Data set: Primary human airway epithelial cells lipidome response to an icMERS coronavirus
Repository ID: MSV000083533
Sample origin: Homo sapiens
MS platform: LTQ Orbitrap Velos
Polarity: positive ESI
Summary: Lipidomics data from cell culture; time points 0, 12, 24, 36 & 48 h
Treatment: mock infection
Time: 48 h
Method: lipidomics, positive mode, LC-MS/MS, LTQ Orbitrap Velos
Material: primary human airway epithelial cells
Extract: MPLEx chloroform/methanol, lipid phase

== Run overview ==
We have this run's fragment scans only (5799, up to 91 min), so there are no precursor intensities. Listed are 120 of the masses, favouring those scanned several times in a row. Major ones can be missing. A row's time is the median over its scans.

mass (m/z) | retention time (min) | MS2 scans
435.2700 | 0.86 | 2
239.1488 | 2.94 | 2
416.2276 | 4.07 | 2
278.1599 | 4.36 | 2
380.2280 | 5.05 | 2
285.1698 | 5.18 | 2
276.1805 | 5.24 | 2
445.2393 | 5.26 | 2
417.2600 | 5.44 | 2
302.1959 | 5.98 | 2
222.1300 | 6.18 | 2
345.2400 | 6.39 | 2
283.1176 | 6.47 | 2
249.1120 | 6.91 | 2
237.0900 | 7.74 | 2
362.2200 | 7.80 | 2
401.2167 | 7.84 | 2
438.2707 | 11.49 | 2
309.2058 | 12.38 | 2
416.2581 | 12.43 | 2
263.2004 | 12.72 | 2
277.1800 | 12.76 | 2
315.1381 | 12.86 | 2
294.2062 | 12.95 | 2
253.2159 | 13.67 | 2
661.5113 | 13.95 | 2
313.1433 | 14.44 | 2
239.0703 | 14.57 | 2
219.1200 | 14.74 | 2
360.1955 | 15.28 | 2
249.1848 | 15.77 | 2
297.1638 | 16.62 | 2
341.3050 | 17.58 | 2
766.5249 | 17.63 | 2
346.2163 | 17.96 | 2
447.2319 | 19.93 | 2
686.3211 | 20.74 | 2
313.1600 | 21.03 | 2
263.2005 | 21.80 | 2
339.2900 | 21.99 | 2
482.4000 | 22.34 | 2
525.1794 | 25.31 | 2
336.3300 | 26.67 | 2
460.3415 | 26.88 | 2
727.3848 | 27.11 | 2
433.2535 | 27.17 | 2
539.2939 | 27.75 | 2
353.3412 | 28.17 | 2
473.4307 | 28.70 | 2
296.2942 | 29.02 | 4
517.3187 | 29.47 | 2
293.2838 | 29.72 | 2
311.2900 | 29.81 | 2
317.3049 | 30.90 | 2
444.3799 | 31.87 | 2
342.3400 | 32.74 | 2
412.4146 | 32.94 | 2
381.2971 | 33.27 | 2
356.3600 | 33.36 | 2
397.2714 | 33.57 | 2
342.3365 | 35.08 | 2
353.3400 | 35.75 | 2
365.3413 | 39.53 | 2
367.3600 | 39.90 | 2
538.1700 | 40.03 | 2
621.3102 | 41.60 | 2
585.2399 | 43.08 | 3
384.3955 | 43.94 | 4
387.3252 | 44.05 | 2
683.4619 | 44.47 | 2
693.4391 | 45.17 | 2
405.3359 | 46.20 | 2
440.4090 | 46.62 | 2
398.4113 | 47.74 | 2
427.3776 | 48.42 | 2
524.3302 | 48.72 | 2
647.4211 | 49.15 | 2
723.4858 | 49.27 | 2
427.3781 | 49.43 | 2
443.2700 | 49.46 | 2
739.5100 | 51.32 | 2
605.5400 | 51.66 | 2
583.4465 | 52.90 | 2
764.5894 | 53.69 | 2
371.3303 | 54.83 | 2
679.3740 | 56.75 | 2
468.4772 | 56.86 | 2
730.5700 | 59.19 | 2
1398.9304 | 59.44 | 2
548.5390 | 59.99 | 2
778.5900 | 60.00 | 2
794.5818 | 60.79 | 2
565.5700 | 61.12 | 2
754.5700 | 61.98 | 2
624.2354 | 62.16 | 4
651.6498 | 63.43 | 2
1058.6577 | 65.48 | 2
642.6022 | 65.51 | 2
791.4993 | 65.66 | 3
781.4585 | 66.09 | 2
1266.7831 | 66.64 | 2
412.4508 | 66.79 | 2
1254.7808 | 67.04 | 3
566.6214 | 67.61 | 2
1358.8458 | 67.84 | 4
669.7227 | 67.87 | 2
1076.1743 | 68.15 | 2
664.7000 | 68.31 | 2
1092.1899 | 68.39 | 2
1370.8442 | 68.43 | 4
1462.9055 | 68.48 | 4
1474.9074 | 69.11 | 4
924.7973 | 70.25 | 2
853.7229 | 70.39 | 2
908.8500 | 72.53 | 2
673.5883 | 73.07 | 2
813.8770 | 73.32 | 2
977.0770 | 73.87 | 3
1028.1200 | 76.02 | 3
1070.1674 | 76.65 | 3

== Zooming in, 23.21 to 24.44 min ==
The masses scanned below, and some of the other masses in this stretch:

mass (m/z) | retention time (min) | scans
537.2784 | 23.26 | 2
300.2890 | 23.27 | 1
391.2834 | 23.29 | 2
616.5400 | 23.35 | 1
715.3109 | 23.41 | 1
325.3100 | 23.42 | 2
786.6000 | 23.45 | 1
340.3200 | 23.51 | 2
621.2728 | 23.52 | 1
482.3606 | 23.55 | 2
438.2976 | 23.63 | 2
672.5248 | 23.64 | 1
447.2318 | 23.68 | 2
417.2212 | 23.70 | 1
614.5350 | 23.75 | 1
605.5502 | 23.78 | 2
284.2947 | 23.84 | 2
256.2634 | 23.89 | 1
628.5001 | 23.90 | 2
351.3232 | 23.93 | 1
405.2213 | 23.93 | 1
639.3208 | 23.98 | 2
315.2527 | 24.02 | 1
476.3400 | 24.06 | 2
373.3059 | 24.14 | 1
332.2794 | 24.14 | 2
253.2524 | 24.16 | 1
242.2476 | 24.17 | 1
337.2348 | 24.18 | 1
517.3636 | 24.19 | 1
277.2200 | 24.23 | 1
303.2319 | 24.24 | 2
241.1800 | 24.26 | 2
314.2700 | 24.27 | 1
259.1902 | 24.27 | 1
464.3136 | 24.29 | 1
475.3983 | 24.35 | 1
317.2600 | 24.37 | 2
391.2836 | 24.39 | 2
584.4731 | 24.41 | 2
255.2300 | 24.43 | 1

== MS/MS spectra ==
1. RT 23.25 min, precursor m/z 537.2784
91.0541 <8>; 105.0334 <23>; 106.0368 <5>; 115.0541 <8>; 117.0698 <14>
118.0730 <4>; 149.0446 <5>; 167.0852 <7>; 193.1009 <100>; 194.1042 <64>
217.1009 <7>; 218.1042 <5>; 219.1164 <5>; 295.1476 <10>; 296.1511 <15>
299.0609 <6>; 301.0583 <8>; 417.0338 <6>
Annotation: Fragments with one fitting formula: 117.0698 C9H9+, 115.0541 C9H7+, 91.0541 C7H7+. Candidate ion formulas, none certain: C27H41N2O9+, score 0.08.

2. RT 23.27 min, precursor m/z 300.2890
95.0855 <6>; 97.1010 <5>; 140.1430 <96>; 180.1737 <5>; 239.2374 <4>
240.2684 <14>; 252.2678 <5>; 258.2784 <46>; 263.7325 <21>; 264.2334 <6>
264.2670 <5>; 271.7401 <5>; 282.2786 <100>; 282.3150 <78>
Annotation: Losses from the precursor: H2O to 282.2786, C2H2O to 258.2784, C2H4O2 to 240.2684. C18H38NO2+; most likely C18H37NO2 as [M+H]+. No structure assigned. Estimated probability 0.87.
Structure candidates for C18H37NO2 [M+H]+, most likely first:
  N-(16-hydroxyhexadecyl)acetamide, CC(=O)NCCCCCCCCCCCCCCCCO, p=0.26
  other, p=0.74

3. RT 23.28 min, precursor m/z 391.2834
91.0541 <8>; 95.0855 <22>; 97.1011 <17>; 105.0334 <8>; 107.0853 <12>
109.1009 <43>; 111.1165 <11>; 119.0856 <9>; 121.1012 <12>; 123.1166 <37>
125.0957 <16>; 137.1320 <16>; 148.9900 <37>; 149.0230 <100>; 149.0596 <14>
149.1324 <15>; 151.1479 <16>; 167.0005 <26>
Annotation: Best ion formula, uncertain: C24H39O4+. Estimated probability 0.87.

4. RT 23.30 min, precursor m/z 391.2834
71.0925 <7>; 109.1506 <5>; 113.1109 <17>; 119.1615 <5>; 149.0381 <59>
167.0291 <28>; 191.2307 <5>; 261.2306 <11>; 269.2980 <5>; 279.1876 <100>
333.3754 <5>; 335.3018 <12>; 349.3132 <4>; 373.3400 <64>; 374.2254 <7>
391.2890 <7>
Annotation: Best ion formula, uncertain: C24H39O4+. This scan alone may not settle the call. Some main peaks are unassigned, so the spectrum may be mixed.

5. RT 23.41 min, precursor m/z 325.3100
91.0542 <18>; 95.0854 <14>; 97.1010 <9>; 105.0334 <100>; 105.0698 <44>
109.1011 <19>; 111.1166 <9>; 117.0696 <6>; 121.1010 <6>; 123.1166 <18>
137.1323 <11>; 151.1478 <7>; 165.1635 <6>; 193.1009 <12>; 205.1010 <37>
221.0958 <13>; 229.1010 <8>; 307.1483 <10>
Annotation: Ion formula C21H41O2+; adduct and structure open.

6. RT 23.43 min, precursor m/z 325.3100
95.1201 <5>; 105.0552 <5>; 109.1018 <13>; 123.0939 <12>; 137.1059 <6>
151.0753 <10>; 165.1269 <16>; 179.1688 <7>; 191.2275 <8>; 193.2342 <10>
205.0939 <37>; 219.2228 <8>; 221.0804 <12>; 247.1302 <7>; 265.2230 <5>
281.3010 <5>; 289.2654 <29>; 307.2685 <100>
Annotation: Ion formula C21H41O2+; adduct and structure open. This scan alone may not settle the call. Some main peaks are unassigned, so the spectrum may be mixed.

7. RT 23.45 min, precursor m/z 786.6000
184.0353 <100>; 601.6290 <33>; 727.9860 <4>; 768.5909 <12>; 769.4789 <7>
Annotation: Losses from the precursor: H2O to 768.5909. Best ion formula, uncertain: C44H85NO8P+.

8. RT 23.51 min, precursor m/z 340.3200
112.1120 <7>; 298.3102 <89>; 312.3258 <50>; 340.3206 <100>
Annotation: Ion formula C21H42NO2+; adduct and structure open. Estimated probability 1.00.
Structure candidates for C21H41NO2 [M+H]+, most likely first:
  N-acetyl-N-methyloctadecanamide, CCCCCCCCCCCCCCCCCC(=O)N(C)C(C)=O, p=0.10
  other, p=0.90

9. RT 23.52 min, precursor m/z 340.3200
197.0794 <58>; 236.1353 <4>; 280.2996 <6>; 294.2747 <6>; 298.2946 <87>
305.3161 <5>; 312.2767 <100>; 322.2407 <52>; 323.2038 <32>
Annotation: Best ion formula, uncertain: C21H42NO2+. Some main peaks are unassigned, so the spectrum may be mixed.

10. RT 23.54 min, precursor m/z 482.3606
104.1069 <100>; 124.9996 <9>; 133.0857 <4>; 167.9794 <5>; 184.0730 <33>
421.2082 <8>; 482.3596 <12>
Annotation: Likely the lipid LPC O-16:0 (C24H52NO6P, [M+H]+). Estimated probability 0.87.

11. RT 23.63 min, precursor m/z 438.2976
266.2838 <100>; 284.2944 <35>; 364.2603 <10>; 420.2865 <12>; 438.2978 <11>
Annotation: Lipid LPE O-16:1 (C21H44NO6P, [M+H]+), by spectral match. Compound class: ether lysophosphatidylethanolamine.

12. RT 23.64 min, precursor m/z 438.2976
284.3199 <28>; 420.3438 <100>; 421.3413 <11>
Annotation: Ion formula C21H45NO6P+; adduct and structure open. This scan alone may not settle the call. Some main peaks are unassigned, so the spectrum may be mixed.

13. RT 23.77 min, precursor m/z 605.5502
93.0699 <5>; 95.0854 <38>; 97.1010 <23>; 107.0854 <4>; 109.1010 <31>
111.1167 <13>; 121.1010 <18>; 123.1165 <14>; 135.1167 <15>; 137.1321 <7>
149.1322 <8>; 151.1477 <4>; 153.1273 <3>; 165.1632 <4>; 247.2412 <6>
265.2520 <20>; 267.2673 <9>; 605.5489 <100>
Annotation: Ion formula C39H73O4+; adduct and structure open. Estimated probability 1.00. Class: Glycerolipids.

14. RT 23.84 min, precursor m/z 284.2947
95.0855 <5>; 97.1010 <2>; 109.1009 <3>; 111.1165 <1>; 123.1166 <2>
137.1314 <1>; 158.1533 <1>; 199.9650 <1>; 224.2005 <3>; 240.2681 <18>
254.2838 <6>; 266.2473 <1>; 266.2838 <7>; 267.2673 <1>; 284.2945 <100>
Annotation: C18H38NO+; most likely C18H37NO as [M+H]+. No structure assigned. Estimated probability 0.94.

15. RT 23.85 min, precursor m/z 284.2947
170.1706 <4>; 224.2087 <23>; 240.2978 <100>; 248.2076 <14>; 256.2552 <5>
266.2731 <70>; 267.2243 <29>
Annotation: Best ion formula, uncertain: C18H38NO+. Some main peaks are unassigned, so the spectrum may be mixed.

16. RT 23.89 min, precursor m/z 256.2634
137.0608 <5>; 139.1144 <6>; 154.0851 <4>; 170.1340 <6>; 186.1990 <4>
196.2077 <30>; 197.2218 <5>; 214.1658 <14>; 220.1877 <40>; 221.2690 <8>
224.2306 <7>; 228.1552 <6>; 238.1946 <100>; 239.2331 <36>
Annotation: Best ion formula, uncertain: C16H34NO+. Some main peaks are unassigned, so the spectrum may be mixed.

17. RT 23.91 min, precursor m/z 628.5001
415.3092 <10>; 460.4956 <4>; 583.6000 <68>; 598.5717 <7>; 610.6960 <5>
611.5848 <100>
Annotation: Best ion formula, uncertain: C32H70NO10+. This scan alone may not settle the call. Some main peaks are unassigned, so the spectrum may be mixed.

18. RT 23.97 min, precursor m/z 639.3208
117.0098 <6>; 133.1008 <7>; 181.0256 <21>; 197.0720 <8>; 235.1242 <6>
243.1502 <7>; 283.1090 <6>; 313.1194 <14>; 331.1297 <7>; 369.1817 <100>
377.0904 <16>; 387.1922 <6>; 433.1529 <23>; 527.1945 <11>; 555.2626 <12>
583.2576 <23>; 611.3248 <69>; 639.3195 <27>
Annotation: Losses from the precursor: CO to 611.3248, C4H8 to 583.2576. Fragments with one fitting formula: 133.1008 C10H13+. Candidate ion formulas, none certain: C33H53O8P2+, score 0.47.

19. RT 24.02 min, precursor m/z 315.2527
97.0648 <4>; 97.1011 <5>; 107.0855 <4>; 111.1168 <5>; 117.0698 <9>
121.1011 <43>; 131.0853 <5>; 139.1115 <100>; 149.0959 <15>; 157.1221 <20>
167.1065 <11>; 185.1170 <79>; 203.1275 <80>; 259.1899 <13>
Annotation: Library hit: Dibutyl sebacate; C18H34O4; [M+H]+; CCCCOC(=O)CCCCCCCCC(=O)OCCCC. Compound class: Lipids and lipid-like molecules > Fatty Acyls.

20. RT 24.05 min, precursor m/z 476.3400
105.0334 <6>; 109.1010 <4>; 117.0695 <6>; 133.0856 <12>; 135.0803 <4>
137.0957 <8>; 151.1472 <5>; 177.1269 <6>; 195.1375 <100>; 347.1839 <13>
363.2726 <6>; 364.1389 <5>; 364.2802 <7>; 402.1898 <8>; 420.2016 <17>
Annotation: Fragments with one fitting formula: 117.0695 C9H9+. Candidate ion formulas, none certain: C25H50NO5S+, score 0.63.

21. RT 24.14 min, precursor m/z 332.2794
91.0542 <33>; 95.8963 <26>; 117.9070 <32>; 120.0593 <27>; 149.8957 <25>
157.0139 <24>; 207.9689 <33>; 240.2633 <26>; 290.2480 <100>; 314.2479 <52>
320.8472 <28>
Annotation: Best ion formula, uncertain: C18H38NO4+. This scan alone may not settle the call.

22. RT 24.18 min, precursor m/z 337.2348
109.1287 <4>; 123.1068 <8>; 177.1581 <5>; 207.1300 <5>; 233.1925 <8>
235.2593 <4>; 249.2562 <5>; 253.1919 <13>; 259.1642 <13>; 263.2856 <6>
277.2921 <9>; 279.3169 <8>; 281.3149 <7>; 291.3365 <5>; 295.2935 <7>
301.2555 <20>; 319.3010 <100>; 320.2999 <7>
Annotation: Best ion formula, uncertain: C18H34NaO4+. Another ion of the same compound would help confirm this. Some main peaks are unassigned, so the spectrum may be mixed.

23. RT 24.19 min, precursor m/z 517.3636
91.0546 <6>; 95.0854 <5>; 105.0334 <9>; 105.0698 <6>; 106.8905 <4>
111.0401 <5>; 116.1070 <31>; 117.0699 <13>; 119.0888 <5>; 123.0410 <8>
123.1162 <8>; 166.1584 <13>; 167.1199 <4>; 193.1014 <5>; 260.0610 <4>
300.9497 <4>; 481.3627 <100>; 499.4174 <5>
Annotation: Fragments with one fitting formula: 166.1584 C11H20N+, 123.1162 C9H15+, 117.0699 C9H9+, 116.1070 C6H14NO+, 91.0546 C7H7+. Candidate ion formulas, none certain: C30H49N2O5+, score 0.32.

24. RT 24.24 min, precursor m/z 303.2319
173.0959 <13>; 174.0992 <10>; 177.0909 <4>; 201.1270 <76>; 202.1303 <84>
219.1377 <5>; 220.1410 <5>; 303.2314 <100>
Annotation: Best ion formula, uncertain: C20H31O2+.

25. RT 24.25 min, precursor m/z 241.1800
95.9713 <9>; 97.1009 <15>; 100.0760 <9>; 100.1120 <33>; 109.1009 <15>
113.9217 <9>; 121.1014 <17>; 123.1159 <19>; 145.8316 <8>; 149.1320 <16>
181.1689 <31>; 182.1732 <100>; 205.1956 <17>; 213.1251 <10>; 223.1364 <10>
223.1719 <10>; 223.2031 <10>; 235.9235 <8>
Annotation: Best ion formula, uncertain: C14H25O3+. This spectrum alone may not be enough to confirm it.

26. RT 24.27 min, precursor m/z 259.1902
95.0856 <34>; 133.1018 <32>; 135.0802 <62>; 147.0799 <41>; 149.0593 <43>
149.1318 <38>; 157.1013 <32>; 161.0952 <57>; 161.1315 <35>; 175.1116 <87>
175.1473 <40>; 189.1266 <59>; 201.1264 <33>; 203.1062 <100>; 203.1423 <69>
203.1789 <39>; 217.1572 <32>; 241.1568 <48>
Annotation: Fragments with one fitting formula: 95.0856 C7H11+.

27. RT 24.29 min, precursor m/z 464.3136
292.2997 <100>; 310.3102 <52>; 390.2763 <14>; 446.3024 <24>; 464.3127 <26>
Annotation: Lipid LPE O-18:2 (C23H46NO6P, [M+H]+); chains and positions are not fixed. Estimated probability 0.95.

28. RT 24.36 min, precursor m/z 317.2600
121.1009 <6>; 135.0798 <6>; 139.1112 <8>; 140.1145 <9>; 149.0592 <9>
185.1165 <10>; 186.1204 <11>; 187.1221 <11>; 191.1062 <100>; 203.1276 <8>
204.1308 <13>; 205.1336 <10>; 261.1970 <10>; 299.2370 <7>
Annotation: Losses from the precursor: C4H8 to 261.1970. Fragments with one fitting formula: 121.1009 C9H13+.

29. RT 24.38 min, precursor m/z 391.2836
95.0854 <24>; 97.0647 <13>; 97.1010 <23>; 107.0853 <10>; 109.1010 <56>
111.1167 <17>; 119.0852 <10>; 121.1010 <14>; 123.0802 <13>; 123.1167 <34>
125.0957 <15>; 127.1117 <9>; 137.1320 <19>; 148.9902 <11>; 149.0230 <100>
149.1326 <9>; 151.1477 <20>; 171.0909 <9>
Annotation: C24H39O4+; most likely C24H38O4 as [M+H]+. No structure assigned. Estimated probability 0.92.

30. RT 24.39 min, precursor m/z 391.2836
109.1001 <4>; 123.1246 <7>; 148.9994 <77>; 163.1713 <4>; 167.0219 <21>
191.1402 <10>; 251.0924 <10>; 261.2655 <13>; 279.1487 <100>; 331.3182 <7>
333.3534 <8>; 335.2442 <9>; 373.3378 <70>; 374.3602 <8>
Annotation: Ion formula C24H39O4+; adduct and structure open. This scan alone may not settle the call. Some main peaks are unassigned, so the spectrum may be mixed.

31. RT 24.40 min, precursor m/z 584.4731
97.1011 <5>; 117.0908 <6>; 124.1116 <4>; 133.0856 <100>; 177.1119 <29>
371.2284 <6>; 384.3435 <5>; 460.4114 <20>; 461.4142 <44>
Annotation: [M+NH4]+ of C30H62O9; a weak lead is CCCCCCCCCCCCCCOCCOCCOCCOCCOCCOCCOCCOCCO or something close to it. Estimated probability 0.68. Class: Organooxygen compounds.

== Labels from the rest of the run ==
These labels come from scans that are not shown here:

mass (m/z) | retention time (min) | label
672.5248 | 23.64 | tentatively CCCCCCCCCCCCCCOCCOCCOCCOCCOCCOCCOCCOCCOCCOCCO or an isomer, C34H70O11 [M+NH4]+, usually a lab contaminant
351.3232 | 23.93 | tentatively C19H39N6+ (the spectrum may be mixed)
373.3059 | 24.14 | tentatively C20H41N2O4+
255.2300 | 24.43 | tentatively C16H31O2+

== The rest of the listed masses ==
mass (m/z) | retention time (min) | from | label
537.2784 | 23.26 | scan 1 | unknown
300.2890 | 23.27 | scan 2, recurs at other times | probably C18H37NO2 [M+H]+ (perhaps background, or a peak's tail)
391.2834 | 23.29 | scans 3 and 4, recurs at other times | tentatively C24H39O4+ (perhaps background, or a peak's tail)
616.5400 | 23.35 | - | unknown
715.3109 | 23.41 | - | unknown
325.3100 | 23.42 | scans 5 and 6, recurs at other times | probably C21H41O2+ (perhaps background, or a peak's tail)
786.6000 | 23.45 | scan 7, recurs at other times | tentatively C44H85NO8P+ (perhaps background, or a peak's tail)
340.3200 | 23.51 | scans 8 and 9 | C21H42NO2+
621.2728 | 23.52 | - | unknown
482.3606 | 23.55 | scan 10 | likely LPC O-16:0, C24H52NO6P [M+H]+
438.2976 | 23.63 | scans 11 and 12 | putatively LPE O-16:1, C21H44NO6P [M+H]+
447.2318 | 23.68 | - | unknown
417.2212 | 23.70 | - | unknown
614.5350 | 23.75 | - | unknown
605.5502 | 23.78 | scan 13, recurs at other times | C39H73O4+ (perhaps background, or a peak's tail)
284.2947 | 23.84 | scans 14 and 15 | probably C18H37NO [M+H]+
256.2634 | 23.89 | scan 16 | tentatively C16H34NO+ (the spectrum may be mixed)
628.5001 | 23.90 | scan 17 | tentatively C32H70NO10+ (the spectrum may be mixed)
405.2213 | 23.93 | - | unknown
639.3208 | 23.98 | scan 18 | unknown
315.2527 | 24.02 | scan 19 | putatively Dibutyl sebacate, C18H34O4 [M+H]+, usually a lab contaminant
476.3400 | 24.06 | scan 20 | unknown
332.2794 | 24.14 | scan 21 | tentatively C18H38NO4+
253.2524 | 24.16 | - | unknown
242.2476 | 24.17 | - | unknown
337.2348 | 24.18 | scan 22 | tentatively C18H34NaO4+ (the spectrum may be mixed)
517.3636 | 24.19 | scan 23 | unknown
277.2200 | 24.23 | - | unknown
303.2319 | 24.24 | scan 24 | tentatively C20H31O2+
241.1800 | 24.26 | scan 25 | tentatively C14H25O3+
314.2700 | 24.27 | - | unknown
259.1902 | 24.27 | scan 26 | unknown
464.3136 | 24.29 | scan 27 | LPE O-18:2, C23H46NO6P [M+H]+
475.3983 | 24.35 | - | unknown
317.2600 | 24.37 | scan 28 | unknown
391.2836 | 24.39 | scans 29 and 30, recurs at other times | probably C24H38O4 [M+H]+ (perhaps background, or a peak's tail)
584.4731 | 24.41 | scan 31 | tentatively CCCCCCCCCCCCCCOCCOCCOCCOCCOCCOCCOCCOCCO or an isomer, C30H62O9 [M+NH4]+, usually a lab contaminant